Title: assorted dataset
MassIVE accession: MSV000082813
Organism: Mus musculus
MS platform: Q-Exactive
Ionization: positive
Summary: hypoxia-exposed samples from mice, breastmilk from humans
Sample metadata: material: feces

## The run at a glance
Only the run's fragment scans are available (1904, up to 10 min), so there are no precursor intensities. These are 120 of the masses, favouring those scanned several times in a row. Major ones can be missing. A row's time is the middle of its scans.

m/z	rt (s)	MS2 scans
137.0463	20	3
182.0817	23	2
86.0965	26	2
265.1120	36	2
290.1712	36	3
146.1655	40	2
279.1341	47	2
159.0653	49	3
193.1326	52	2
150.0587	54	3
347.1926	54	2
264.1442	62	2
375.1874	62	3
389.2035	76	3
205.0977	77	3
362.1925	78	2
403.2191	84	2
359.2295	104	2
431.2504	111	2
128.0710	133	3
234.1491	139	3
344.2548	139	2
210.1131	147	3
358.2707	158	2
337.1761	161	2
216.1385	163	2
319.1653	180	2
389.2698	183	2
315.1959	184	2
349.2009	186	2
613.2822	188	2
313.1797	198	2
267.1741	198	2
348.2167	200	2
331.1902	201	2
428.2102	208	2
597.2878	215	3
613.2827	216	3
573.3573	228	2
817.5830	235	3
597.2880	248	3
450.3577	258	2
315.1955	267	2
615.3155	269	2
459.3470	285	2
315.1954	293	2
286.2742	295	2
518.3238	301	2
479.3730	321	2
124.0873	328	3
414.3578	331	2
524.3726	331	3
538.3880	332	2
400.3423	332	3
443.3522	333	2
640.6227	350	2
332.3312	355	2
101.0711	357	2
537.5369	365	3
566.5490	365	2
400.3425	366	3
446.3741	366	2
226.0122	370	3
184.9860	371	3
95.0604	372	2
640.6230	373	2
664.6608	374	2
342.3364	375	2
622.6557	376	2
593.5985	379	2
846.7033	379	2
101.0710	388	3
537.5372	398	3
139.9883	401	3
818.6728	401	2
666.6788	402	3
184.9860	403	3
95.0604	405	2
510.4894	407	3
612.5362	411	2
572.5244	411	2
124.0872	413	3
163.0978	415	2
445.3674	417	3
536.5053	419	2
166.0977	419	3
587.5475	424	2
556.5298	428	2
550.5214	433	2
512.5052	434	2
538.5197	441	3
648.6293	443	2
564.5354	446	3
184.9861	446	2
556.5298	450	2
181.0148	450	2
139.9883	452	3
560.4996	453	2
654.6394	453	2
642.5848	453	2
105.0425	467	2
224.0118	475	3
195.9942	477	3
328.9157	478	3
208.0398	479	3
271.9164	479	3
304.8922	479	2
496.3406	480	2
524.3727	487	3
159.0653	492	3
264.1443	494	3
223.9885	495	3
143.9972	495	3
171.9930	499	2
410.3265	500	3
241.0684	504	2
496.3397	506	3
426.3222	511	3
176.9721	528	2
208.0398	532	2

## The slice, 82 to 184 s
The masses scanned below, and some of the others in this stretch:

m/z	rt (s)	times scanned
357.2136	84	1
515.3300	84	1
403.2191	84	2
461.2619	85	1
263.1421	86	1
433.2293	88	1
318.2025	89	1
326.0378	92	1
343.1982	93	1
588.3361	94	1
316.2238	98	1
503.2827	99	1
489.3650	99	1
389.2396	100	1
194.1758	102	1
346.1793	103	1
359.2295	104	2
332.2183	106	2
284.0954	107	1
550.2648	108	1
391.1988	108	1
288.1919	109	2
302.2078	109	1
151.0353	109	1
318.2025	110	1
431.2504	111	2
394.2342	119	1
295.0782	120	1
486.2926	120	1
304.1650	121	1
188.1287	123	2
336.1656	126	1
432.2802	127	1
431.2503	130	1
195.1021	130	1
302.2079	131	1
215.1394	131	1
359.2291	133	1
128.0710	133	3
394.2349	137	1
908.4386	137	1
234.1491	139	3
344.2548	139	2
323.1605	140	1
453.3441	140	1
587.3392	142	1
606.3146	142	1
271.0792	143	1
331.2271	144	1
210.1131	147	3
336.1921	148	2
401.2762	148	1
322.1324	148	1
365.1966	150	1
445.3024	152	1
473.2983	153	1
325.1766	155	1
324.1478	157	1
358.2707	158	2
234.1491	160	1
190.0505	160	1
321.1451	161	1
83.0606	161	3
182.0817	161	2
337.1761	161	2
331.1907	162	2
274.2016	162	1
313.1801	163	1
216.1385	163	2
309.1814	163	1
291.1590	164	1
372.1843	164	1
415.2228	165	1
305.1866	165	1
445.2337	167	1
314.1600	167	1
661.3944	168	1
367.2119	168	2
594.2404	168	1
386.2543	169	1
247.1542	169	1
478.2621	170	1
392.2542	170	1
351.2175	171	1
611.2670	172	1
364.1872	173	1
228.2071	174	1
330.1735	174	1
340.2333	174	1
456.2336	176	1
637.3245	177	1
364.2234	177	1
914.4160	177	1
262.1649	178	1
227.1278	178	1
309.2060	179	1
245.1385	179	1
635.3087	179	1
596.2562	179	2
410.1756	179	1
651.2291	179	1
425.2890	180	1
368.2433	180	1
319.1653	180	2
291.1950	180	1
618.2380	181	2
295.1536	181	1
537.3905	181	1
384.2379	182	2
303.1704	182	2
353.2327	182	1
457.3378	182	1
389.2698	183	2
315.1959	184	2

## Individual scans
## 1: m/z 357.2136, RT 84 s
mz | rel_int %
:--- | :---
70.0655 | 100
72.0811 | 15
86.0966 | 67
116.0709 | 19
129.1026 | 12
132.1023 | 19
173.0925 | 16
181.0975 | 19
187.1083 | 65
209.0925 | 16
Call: Likely formula C16H28N4O5 ([M+H]+, ion C16H29N4O5+). Confidence 0.99.
Fragment ions: 70.0655 C4H8N+; 72.0811 C4H10N+; 86.0966 C5H12N+; 116.0709 C5H10NO2+; 129.1026 C6H13N2O+; 132.1023 C6H14NO2+; 173.0925 C7H13N2O3+; 181.0975 C9H13N2O2+; 187.1083 C8H15N2O3+; 209.0925 C10H13N2O3+

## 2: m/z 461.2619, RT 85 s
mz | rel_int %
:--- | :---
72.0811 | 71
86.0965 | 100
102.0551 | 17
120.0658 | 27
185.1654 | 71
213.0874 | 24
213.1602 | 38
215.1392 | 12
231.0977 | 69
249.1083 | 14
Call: Likely formula C20H36N4O8 ([M+H]+, ion C20H37N4O8+). Confidence 0.97.
Fragment ions: 72.0811 C4H10N+; 86.0965 C5H12N+; 102.0551 C4H8NO2+; 120.0658 C4H10NO3+; 185.1654 C10H21N2O+; 213.0874 C9H13N2O4+; 213.1602 C11H21N2O2+; 215.1392 C10H19N2O3+; 231.0977 C9H15N2O5+; 249.1083 C9H17N2O6+

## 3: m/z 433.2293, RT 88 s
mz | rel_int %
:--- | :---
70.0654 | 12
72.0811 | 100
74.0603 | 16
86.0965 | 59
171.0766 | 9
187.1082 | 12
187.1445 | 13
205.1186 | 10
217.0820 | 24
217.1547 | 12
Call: Likely formula C18H32N4O8 ([M+H]+, ion C18H33N4O8+). Confidence 0.91. Likely class: Polypeptides.
Fragment ions: 70.0654 C4H8N+; 72.0811 C4H10N+; 74.0603 C3H8NO+; 86.0965 C5H12N+; 171.0766 C7H11N2O3+; 187.1082 C8H15N2O3+; 187.1445 C9H19N2O2+; 205.1186 C8H17N2O4+; 217.0820 C8H13N2O5+; 217.1547 C10H21N2O3+

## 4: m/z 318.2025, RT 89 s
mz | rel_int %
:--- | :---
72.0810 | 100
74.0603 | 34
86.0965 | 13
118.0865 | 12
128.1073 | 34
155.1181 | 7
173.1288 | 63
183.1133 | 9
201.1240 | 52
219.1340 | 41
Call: Likely formula C14H27N3O5 ([M+H]+, ion C14H28N3O5+). Confidence 1.00.
Structure candidates for C14H27N3O5 [M+H]+, most likely first: Val-Thr-Val, CC(C)C(N)C(=O)NC(C(=O)NC(C(=O)O)C(C)C)C(C)O: 49%; something else: 51%
Fragment ions: 72.0810 C4H10N+; 74.0603 C3H8NO+; 86.0965 C5H12N+; 118.0865 C5H12NO2+; 128.1073 C7H14NO+; 155.1181 C8H15N2O+; 173.1288 C8H17N2O2+; 183.1133 C9H15N2O2+; 201.1240 C9H17N2O3+; 219.1340 C9H19N2O4+

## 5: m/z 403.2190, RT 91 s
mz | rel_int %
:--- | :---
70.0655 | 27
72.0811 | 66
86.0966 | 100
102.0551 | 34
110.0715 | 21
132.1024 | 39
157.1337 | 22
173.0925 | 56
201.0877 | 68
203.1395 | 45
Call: Likely formula C17H30N4O7 ([M+H]+, ion C17H31N4O7+). Confidence 0.97.
Fragment ions: 70.0655 C4H8N+; 72.0811 C4H10N+; 86.0966 C5H12N+; 102.0551 C4H8NO2+; 110.0715 C5H8N3+; 132.1024 C6H14NO2+; 157.1337 C8H17N2O+; 173.0925 C7H13N2O3+; 201.0877 C8H13N2O4+; 203.1395 C9H19N2O3+

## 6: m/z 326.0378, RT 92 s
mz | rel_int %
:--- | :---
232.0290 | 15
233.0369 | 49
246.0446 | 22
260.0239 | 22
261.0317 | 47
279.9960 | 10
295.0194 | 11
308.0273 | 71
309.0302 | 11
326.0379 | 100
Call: [M+H]+ of C11H11N5O3S2, probably Urothion, CSc1c(C(O)CO)sc2nc3nc(N)[nH]c(=O)c3nc12. Confidence 0.77. Likely class: Pteridines and derivatives.
Structure candidates for C11H11N5O3S2 [M+H]+, most likely first: Urothion, CSc1c(C(O)CO)sc2nc3nc(N)[nH]c(=O)c3nc12: 77%; something else: 23%
Fragment ions: 232.0290 C9H6N5OS+; 233.0369 C9H7N5OS+•; 246.0446 C10H8N5OS+; 260.0239 C10H6N5O2S+; 261.0317 C10H7N5O2S+•; 279.9960 C9H6N5O2S2+; 295.0194 C10H9N5O2S2+•; 308.0273 C11H10N5O2S2+; 326.0379 C11H12N5O3S2+ (precursor)

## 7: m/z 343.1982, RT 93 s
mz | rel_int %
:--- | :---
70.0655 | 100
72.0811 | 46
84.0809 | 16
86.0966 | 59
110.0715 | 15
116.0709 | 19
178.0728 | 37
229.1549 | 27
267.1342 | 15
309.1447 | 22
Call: Likely formula C15H26N4O5 ([M+H]+, ion C15H27N4O5+). Confidence 0.76.
Fragment ions: 70.0655 C4H8N+; 72.0811 C4H10N+; 84.0809 C5H10N+; 86.0966 C5H12N+; 110.0715 C5H8N3+; 116.0709 C5H10NO2+; 229.1549 C11H21N2O3+; 267.1342 C13H19N2O4+

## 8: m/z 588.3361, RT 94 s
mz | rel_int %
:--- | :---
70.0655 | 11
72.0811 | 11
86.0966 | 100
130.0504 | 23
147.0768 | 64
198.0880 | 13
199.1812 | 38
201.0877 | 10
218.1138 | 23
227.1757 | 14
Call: Likely formula C25H45N7O9 ([M+H]+, ion C25H46N7O9+). Confidence 0.92. Likely class: Polypeptides.
Fragment ions: 70.0655 C4H8N+; 72.0811 C4H10N+; 86.0966 C5H12N+; 130.0504 C5H8NO3+; 147.0768 C5H11N2O3+; 198.0880 C8H12N3O3+; 199.1812 C11H23N2O+; 201.0877 C8H13N2O4+; 218.1138 C8H16N3O4+; 227.1757 C12H23N2O2+

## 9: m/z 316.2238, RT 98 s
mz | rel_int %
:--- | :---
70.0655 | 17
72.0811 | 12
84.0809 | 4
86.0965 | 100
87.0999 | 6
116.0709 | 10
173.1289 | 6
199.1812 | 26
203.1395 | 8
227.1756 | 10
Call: Likely formula C15H29N3O4 ([M+H]+, ion C15H30N3O4+). Confidence 0.98.
Fragment ions: 70.0655 C4H8N+; 72.0811 C4H10N+; 86.0965 C5H12N+; 116.0709 C5H10NO2+; 173.1289 C8H17N2O2+; 199.1812 C11H23N2O+; 203.1395 C9H19N2O3+; 227.1756 C12H23N2O2+

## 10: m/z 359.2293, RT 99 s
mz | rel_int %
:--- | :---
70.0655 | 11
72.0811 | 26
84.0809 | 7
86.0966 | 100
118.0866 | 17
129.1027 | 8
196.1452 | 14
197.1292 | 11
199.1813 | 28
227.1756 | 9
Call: Likely formula C16H30N4O5 ([M+H]+, ion C16H31N4O5+). Confidence 0.98.
Structure candidates for C16H30N4O5 [M+H]+, most likely first: Gln-Leu-Val, CC(C)CC(NC(=O)C(N)CCC(N)=O)C(=O)NC(C(=O)O)C(C)C: 12%; Gln-Ile-Val, CCC(C)C(NC(=O)C(N)CCC(N)=O)C(=O)NC(C(=O)O)C(C)C: 8%; something else: 80%
Fragment ions: 70.0655 C4H8N+; 72.0811 C4H10N+; 84.0809 C5H10N+; 86.0966 C5H12N+; 118.0866 C5H12NO2+; 129.1027 C6H13N2O+; 196.1452 C10H18N3O+; 197.1292 C10H17N2O2+; 199.1813 C11H23N2O+; 227.1756 C12H23N2O2+

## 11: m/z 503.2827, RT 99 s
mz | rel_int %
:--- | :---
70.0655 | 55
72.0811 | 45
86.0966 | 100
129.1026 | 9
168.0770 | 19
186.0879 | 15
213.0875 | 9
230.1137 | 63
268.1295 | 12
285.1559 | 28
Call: By mass alone: 168.0770 C7H10N3O2+, 129.1026 C6H13N2O+, 86.0966 C5H12N+, 72.0811 C4H10N+, 70.0655 C4H8N+. Commonly read as 86.0966 (leucine or isoleucine immonium), 70.0655 (proline immonium), though other structures fit. Ranked ion formulas (unconfirmed): C21H39N6O8+, score 0.21. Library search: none.

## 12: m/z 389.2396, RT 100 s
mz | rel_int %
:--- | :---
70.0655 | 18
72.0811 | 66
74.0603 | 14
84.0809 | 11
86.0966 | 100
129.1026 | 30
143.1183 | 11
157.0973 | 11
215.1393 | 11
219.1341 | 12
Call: Likely formula C17H32N4O6 ([M+H]+, ion C17H33N4O6+). Confidence 0.94. Likely class: Polypeptides.
Fragment ions: 70.0655 C4H8N+; 72.0811 C4H10N+; 74.0603 C3H8NO+; 84.0809 C5H10N+; 86.0966 C5H12N+; 129.1026 C6H13N2O+; 143.1183 C7H15N2O+; 157.0973 C7H13N2O2+; 215.1393 C10H19N2O3+; 219.1341 C9H19N2O4+

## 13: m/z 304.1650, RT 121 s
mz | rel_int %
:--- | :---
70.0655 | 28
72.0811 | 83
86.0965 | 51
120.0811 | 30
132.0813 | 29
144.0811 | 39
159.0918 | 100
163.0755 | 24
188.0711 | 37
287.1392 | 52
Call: [M+H]+ of C16H21N3O3; probably Val-trp, CC(C)C(N)C(=O)NC(Cc1c[nH]c2ccccc12)C(=O)O or a near isomer. Confidence 0.73. Likely class: Carboxylic acids and derivatives.
Fragment ions: 70.0655 C4H8N+; 72.0811 C4H10N+; 86.0965 C5H12N+; 120.0811 C8H10N+; 132.0813 C9H10N+; 144.0811 C10H10N+; 159.0918 C10H11N2+; 163.0755 C10H11O2+; 188.0711 C11H10NO2+; 287.1392 C16H19N2O3+

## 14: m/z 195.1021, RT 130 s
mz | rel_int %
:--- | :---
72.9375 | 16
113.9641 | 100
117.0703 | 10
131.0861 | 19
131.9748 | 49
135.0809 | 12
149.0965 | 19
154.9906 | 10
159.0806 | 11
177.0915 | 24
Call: Ion formula C11H15O3+; adduct and structure open. Some main peaks are unassigned, so the spectrum may be mixed.

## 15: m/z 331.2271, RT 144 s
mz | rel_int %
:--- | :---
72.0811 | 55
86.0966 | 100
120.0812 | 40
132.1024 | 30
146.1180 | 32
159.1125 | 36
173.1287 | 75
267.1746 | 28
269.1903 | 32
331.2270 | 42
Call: By mass alone: 120.0812 C8H10N+, 86.0966 C5H12N+, 72.0811 C4H10N+. Commonly read as 120.0812 (phenylalanine immonium), 86.0966 (leucine or isoleucine immonium), though other structures fit. Formula: undetermined. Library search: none.

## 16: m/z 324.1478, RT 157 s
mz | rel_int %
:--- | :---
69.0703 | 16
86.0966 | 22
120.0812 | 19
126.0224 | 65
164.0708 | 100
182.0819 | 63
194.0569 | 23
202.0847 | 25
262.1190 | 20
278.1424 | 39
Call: Likely formula C13H25NO6S ([M+H]+, ion C13H26NO6S+). Confidence 0.82.
Structure candidates for C13H25NO6S [M+H]+, most likely first: O=C(O)CCCCCCCCCC(=O)NCCS(=O)(=O)O (in silico): 14%; something else: 86%
Fragment ions: 69.0703 C5H9+; 86.0966 C5H12N+; 120.0812 C8H10N+; 126.0224 C2H8NO3S+; 164.0708 C9H10NO2+; 278.1424 C12H24NO4S+

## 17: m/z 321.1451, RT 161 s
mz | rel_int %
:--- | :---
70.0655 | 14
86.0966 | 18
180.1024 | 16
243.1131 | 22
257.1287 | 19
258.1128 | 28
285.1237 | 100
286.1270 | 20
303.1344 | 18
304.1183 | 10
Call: Likely formula C16H20N2O5 ([M+H]+, ion C16H21N2O5+). Confidence 0.85.
Fragment ions: 70.0655 C4H8N+; 86.0966 C5H12N+; 180.1024 C10H14NO2+; 243.1131 C14H15N2O2+; 257.1287 C15H17N2O2+; 258.1128 C15H16NO3+; 285.1237 C16H17N2O3+; 303.1344 C16H19N2O4+; 304.1183 C16H18NO5+

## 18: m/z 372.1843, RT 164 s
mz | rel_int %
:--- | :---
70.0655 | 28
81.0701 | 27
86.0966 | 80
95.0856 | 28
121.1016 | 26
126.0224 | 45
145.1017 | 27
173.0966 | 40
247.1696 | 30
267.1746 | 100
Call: Tentative composition C18H30NO5S+. Confidence 0.65.
Fragment ions: 70.0655 C4H8N+; 81.0701 C6H9+; 86.0966 C5H12N+; 95.0856 C7H11+; 121.1016 C9H13+; 126.0224 C2H8NO3S+; 145.1017 C11H13+; 173.0966 C12H13O+; 247.1696 C16H23O2+

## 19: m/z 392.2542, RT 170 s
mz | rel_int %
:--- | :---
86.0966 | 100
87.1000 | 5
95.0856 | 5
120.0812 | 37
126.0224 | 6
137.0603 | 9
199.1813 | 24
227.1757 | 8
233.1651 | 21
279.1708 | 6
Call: Likely formula C21H33N3O4 ([M+H]+, ion C21H34N3O4+). A better scan would help confirm this. Confidence 0.87.
Structure candidates for C21H33N3O4 [M+H]+, most likely first: Ile-Phe-Ile, CCC(C)C(N)C(=O)NC(Cc1ccccc1)C(=O)NC(C(=O)O)C(C)CC: 8%; Leu-Phe-Ile, CCC(C)C(NC(=O)C(Cc1ccccc1)NC(=O)C(N)CC(C)C)C(=O)O: 6%; Leu-Phe-Leu, CC(C)CC(N)C(=O)NC(Cc1ccccc1)C(=O)NC(CC(C)C)C(=O)O: 4%; something else: 82%
Fragment ions: 86.0966 C5H12N+; 95.0856 C7H11+; 120.0812 C8H10N+; 137.0603 C8H9O2+; 199.1813 C11H23N2O+; 227.1757 C12H23N2O2+; 233.1651 C14H21N2O+; 279.1708 C15H23N2O3+

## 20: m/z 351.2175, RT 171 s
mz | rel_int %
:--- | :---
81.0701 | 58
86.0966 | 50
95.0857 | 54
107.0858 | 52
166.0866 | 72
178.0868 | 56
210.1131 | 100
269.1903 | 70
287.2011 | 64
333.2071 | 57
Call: Mass differences fit H2O to 333.2071, CH2O2 + H2O to 287.2011. By mass alone: 107.0858 C8H11+, 95.0857 C7H11+, 86.0966 C5H12N+, 81.0701 C6H9+. Commonly read as 86.0966 (leucine or isoleucine immonium), though other structures fit. Formula: undetermined. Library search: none.

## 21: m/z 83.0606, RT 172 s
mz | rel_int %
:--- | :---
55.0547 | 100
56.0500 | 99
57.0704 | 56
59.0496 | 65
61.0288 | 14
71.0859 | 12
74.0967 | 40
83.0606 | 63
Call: Ion formula C4H7N2+; adduct and structure open.

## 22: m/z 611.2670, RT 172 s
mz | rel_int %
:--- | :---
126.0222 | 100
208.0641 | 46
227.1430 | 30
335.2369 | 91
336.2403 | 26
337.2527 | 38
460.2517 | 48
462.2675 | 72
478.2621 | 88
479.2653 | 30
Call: Likely formula C26H43NO10S2 ([M+NH4]+, ion C26H47N2O10S2+). Confidence 0.82. Likely class: Steroids and steroid derivatives.
Fragment ions: 126.0222 C2H8NO3S+; 208.0641 C7H14NO4S+; 227.1430 C16H19O+; 460.2517 C23H40O7S+•

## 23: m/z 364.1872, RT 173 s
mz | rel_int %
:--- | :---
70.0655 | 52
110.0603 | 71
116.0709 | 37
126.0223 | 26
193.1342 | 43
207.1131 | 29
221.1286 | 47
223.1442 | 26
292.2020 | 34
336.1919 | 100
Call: Tentative composition C18H26N3O5+. This spectrum alone may not be enough to confirm it. Confidence 0.59.
Structure candidates for C18H25N3O5 [M+H]+, most likely first: Phe-Thr-Pro, CC(O)C(NC(=O)C(N)Cc1ccccc1)C(=O)N1CCCC1C(=O)O: 39%; something else: 61%
Fragment ions: 70.0655 C4H8N+; 110.0603 C6H8NO+; 116.0709 C5H10NO2+; 193.1342 C11H17N2O+; 207.1131 C11H15N2O2+; 221.1286 C12H17N2O2+; 223.1442 C12H19N2O2+; 292.2020 C16H26N3O2+; 336.1919 C17H26N3O4+

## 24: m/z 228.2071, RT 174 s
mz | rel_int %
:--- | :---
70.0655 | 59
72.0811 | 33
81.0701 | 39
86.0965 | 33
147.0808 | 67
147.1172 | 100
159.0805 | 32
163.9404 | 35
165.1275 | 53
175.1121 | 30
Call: Tentative composition C12H26N3O+. This spectrum alone may not be enough to confirm it.

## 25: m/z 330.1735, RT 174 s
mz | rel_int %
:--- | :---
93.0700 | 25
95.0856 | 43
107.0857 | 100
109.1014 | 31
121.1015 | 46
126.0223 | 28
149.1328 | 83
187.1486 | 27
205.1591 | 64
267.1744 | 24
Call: Tentative composition C16H28NO4S+. This spectrum alone may not be enough to confirm it. Confidence 0.53.
Fragment ions: 93.0700 C7H9+; 95.0856 C7H11+; 107.0857 C8H11+; 109.1014 C8H13+; 121.1015 C9H13+; 149.1328 C11H17+; 187.1486 C14H19+; 205.1591 C14H21O+

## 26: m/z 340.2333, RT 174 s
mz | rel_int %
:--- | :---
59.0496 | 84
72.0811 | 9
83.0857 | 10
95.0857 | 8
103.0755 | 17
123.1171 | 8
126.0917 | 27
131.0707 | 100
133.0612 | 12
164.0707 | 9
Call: Tentative composition C15H34NO7+. Confidence 0.88.
Fragment ions: 59.0496 C3H7O+; 83.0857 C6H11+; 95.0857 C7H11+; 103.0755 C5H11O2+; 123.1171 C9H15+; 131.0707 C6H11O3+; 164.0707 C9H10NO2+

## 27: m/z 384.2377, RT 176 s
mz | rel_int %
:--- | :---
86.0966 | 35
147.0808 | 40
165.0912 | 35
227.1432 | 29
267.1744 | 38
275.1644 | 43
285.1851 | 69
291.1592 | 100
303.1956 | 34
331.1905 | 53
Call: Tentative composition C20H34NO6+. Confidence 0.88.
Fragment ions: 147.0808 C10H11O+; 165.0912 C10H13O2+; 267.1744 C19H23O+; 275.1644 C17H23O3+; 285.1851 C19H25O2+; 291.1592 C17H23O4+; 303.1956 C19H27O3+; 331.1905 C20H27O4+

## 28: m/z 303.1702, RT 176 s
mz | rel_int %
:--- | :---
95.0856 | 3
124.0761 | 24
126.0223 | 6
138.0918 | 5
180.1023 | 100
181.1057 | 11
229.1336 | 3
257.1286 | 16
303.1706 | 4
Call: Tentative composition C17H23N2O3+. Confidence 0.53.
Fragment ions: 124.0761 C7H10NO+; 138.0918 C8H12NO+; 180.1023 C10H14NO2+; 257.1286 C15H17N2O2+; 303.1706 C17H23N2O3+ (precursor)

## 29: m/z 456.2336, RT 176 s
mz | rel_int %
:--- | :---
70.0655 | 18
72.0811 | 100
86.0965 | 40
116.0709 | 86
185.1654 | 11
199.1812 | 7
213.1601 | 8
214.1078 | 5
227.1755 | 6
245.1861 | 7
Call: Ranked ion formulas (unconfirmed): C21H34N3O8+, score 0.57. Top candidate: [M+H]+ of C21H33N3O8. Assuming C21H34N3O8+: fragment formulas: 245.1861 C12H25N2O3+, 227.1755 C12H23N2O2+, 214.1078 C10H16NO4+, 213.1601 C11H21N2O2+, 199.1812 C11H23N2O+, 185.1654 C10H21N2O+, 116.0709 C5H10NO2+, 86.0965 C5H12N+, 72.0811 C4H10N+, 70.0655 C4H8N+. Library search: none.

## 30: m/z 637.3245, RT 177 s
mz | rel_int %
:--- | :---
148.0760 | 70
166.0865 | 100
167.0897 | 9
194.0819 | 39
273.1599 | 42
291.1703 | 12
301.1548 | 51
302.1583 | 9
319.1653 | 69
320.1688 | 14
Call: Tentative composition C34H45N4O8+. Confidence 0.51.
Fragment ions: 148.0760 C9H10NO+; 166.0865 C9H12NO2+; 194.0819 C10H12NO3+; 273.1599 C16H21N2O2+; 291.1703 C16H23N2O3+; 301.1548 C17H21N2O3+; 319.1653 C17H23N2O4+

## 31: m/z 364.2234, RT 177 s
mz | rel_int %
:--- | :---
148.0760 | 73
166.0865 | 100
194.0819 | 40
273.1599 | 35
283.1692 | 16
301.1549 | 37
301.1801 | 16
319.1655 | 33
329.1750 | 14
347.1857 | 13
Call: Tentative composition C19H30N3O4+. A better scan would help confirm this. Confidence 0.84.
Fragment ions: 148.0760 C9H10NO+; 166.0865 C9H12NO2+; 194.0819 C10H12NO3+; 273.1599 C16H21N2O2+; 301.1549 C17H21N2O3+; 319.1655 C17H23N2O4+

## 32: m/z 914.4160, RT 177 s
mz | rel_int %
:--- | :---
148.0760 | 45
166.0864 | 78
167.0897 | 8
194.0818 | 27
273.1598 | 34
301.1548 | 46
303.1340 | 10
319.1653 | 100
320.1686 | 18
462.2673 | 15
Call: Formula: undetermined. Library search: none.

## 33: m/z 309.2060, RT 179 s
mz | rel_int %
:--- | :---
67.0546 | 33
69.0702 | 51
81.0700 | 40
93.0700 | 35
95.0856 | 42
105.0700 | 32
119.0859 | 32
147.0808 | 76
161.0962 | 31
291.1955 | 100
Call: Mass differences fit H2O to 291.1955. By mass alone: 119.0859 C9H11+, 105.0700 C8H9+, 95.0856 C7H11+, 93.0700 C7H9+, 81.0700 C6H9+, 69.0702 C5H9+, 67.0546 C5H7+. Formula: undetermined. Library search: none.

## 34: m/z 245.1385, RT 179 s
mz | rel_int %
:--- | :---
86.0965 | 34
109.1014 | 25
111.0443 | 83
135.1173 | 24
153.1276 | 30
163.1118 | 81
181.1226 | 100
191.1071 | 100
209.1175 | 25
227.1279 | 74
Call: Mass differences fit H2O to 227.1279, 2 H2O to 209.1175, 3 H2O to 191.1071, CH2O2 + H2O to 181.1226. By mass alone: 153.1276 C10H17O+, 135.1173 C10H15+, 111.0443 C6H7O2+, 109.1014 C8H13+, 86.0965 C5H12N+. Commonly read as 86.0965 (leucine or isoleucine immonium), though other structures fit. Formula: undetermined. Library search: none.

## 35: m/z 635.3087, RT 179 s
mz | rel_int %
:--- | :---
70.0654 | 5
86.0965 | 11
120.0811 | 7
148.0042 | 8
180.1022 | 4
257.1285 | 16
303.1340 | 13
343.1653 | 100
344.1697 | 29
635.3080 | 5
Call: By mass alone: 120.0811 C8H10N+, 86.0965 C5H12N+. Formula: undetermined. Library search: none.

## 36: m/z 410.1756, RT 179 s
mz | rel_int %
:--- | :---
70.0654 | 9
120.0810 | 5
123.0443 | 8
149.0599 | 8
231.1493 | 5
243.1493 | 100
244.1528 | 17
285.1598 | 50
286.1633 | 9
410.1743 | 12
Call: Tentative composition C19H28N3O5S+. Confidence 0.58.
Fragment ions: 70.0654 C4H8N+; 120.0810 C8H10N+; 123.0443 C7H7O2+; 149.0599 C9H9O2+; 231.1493 C14H19N2O+; 243.1493 C15H19N2O+; 285.1598 C17H21N2O2+; 410.1743 C19H28N3O5S+ (precursor)

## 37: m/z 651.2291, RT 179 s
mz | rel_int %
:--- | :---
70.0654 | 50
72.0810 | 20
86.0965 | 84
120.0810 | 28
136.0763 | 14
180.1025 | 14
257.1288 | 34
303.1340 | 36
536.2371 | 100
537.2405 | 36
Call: By mass alone: 136.0763 C8H10NO+, 120.0810 C8H10N+, 86.0965 C5H12N+, 72.0810 C4H10N+, 70.0654 C4H8N+. Commonly read as 120.0810 (phenylalanine immonium), 86.0965 (leucine or isoleucine immonium), 70.0654 (proline immonium), though other structures fit. Formula: undetermined. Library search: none.

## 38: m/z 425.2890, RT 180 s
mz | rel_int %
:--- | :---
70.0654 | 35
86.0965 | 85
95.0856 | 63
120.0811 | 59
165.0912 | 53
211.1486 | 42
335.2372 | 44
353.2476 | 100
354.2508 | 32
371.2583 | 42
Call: Mass differences fit 3 H2O to 371.2583. By mass alone: 120.0811 C8H10N+, 95.0856 C7H11+, 86.0965 C5H12N+, 70.0654 C4H8N+. Commonly read as 120.0811 (phenylalanine immonium), 86.0965 (leucine or isoleucine immonium), 70.0654 (proline immonium), though other structures fit. Formula: undetermined. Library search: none.

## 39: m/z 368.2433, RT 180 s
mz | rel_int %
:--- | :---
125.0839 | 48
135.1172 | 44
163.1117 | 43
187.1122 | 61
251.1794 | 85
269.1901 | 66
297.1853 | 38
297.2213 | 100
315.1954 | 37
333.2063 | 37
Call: Tentative composition C20H34NO5+. Confidence 0.79.
Fragment ions: 135.1172 C10H15+; 163.1117 C11H15O+; 187.1122 C13H15O+; 251.1794 C19H23+; 269.1901 C19H25O+; 297.1853 C20H25O2+; 315.1954 C20H27O3+; 333.2063 C20H29O4+

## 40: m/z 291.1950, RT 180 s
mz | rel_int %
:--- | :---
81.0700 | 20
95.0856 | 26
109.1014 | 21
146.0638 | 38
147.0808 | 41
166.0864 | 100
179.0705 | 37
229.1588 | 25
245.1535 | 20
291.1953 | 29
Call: Ion formula C18H27O3+; adduct and structure open. Confidence 1.00.
Fragment ions: 81.0700 C6H9+; 95.0856 C7H11+; 109.1014 C8H13+; 147.0808 C10H11O+; 179.0705 C10H11O3+; 229.1588 C16H21O+; 245.1535 C16H21O2+; 291.1953 C18H27O3+ (precursor)

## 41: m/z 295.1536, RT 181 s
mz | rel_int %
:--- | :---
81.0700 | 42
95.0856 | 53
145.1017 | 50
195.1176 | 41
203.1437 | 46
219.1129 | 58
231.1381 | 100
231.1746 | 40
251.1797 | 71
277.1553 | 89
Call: Mass differences fit CH2O2 + H2O to 231.1381. By mass alone: 145.1017 C11H13+, 95.0856 C7H11+, 81.0700 C6H9+. Formula: undetermined. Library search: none.

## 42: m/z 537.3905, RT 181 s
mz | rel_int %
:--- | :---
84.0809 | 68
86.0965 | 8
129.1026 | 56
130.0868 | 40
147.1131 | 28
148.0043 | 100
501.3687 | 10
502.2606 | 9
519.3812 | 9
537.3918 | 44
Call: Likely formula C30H52N2O6 ([M+H]+, ion C30H53N2O6+). Confidence 0.97. Likely class: Steroids and steroid derivatives.
Structure candidates for C30H52N2O6 [M+H]+, most likely first: Lys-bMCA, CC(CCC(=O)NC(CCCCN)C(=O)O)C1CCC2C3C(O)C(O)C4CC(O)CCC4(C)C3CCC12C (in silico): 7%; Lys-CA, CC(CCC(=O)NC(CCCCN)C(=O)O)C1CCC2C3C(O)CC4CC(O)CCC4(C)C3CC(O)C12C: 5%; something else: 88%
Fragment ions: 84.0809 C5H10N+; 86.0965 C5H12N+; 129.1026 C6H13N2O+; 130.0868 C6H12NO2+; 147.1131 C6H15N2O2+; 501.3687 C30H49N2O4+; 519.3812 C30H51N2O5+; 537.3918 C30H53N2O6+ (precursor)

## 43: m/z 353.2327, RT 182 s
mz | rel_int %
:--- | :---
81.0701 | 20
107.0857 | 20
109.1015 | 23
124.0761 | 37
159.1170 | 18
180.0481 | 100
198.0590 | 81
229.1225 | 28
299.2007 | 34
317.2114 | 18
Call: Tentative composition C20H33O5+. Confidence 0.54.
Fragment ions: 81.0701 C6H9+; 107.0857 C8H11+; 109.1015 C8H13+; 159.1170 C12H15+; 299.2007 C20H27O2+; 317.2114 C20H29O3+

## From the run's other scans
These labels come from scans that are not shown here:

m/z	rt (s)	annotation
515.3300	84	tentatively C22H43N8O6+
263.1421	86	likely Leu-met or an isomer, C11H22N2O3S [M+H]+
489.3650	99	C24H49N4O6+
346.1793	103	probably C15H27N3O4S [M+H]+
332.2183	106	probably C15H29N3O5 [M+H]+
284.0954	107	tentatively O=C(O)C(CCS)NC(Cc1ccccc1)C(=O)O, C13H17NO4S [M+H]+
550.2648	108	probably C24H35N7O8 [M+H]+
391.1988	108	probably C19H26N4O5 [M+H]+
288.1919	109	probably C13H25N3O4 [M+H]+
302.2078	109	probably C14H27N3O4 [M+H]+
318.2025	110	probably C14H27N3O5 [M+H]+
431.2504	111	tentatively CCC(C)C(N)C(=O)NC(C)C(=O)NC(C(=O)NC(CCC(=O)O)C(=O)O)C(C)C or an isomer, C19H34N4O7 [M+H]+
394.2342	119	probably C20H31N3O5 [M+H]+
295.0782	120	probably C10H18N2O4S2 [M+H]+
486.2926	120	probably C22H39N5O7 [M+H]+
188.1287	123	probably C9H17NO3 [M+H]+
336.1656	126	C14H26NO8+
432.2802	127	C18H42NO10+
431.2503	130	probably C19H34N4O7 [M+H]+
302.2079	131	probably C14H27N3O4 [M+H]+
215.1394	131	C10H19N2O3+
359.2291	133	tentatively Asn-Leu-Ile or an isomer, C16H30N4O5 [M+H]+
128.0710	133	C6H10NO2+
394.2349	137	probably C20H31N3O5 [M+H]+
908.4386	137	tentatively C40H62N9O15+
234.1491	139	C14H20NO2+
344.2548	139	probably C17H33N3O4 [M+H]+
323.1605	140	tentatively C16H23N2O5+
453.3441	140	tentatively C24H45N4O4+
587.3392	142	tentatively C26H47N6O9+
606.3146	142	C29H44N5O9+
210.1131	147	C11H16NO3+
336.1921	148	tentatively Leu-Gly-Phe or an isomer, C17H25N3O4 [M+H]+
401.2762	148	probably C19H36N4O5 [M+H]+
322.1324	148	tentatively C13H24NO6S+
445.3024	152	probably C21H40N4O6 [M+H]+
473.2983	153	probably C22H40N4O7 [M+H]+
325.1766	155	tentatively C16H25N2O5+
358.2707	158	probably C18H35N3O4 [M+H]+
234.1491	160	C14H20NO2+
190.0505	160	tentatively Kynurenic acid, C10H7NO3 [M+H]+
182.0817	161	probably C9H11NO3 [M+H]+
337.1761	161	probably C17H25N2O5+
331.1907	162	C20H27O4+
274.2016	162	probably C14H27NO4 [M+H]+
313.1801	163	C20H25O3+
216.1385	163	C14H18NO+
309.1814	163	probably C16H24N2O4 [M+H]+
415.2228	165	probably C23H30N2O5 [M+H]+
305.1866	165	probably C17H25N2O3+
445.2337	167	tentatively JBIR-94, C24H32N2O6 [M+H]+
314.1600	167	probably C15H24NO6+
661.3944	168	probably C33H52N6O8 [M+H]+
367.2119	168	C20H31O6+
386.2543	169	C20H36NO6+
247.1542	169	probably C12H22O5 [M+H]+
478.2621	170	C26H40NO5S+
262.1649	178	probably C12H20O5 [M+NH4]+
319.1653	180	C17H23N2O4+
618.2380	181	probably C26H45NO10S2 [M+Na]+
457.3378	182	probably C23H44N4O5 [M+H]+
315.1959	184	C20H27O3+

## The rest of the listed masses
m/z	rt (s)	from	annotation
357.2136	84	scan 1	probably C16H28N4O5 [M+H]+
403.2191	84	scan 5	probably C17H30N4O7 [M+H]+
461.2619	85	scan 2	probably C20H36N4O8 [M+H]+
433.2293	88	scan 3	probably C18H32N4O8 [M+H]+
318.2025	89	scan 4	probably C14H27N3O5 [M+H]+
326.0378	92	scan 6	likely Urothion, C11H11N5O3S2 [M+H]+
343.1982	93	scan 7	probably C15H26N4O5 [M+H]+
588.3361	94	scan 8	probably C25H45N7O9 [M+H]+
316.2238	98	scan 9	probably C15H29N3O4 [M+H]+
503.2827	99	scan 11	unassigned
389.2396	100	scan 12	probably C17H32N4O6 [M+H]+
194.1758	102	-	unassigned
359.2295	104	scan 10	probably C16H30N4O5 [M+H]+
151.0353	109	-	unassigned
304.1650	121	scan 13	likely Val-trp or an isomer, C16H21N3O3 [M+H]+
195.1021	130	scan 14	probably C11H15O3+ (the spectrum may be mixed)
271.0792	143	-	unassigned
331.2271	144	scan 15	unassigned
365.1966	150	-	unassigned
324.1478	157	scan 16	probably C13H25NO6S [M+H]+
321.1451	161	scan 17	probably C16H20N2O5 [M+H]+
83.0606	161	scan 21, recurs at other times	probably C4H7N2+ (perhaps background, or a peak's tail)
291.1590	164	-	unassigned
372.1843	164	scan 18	tentatively C18H30NO5S+
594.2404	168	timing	probably [M+H]+ of the molecule that gives 611.2670 (C26H43NO10S2)
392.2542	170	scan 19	probably C21H33N3O4 [M+H]+
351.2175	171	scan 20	unassigned
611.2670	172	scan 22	probably C26H43NO10S2 [M+NH4]+
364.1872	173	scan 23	tentatively C18H26N3O5+
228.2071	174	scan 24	tentatively C12H26N3O+
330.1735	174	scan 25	tentatively C16H28NO4S+
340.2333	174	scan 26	tentatively C15H34NO7+
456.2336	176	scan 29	unassigned
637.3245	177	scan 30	tentatively C34H45N4O8+
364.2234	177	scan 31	tentatively C19H30N3O4+
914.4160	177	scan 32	unassigned
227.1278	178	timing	probably [M+H-H2O]+ of the molecule that gives 262.1649 (C12H20O5)
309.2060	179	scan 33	unassigned
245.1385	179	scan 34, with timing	probably [M+H]+ of the molecule that gives 262.1649 (C12H20O5)
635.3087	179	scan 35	unassigned
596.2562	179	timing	probably [M+H]+ of the molecule that gives 618.2380 (C26H45NO10S2)
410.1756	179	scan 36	tentatively C19H28N3O5S+
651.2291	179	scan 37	unassigned
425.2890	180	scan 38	unassigned
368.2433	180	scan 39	tentatively C20H34NO5+
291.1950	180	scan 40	C18H27O3+
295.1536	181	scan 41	unassigned
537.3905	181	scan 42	probably C30H52N2O6 [M+H]+
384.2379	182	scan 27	tentatively C20H34NO6+
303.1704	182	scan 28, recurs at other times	tentatively C17H23N2O3+ (perhaps background, or a peak's tail)
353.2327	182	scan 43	tentatively C20H33O5+
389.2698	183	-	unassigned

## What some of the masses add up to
- At 172 s, 2 masses probably come from one molecule, C26H43NO10S2: 611.2670 [M+NH4]+ and 594.2404 [M+H]+.
- At 178 s, 3 masses probably come from one molecule, C12H20O5: 262.1649 [M+NH4]+, 245.1385 [M+H]+ and 227.1278 [M+H-H2O]+.
- At 181 s, 2 masses probably come from one molecule, C26H45NO10S2: 618.2380 [M+Na]+ and 596.2562 [M+H]+.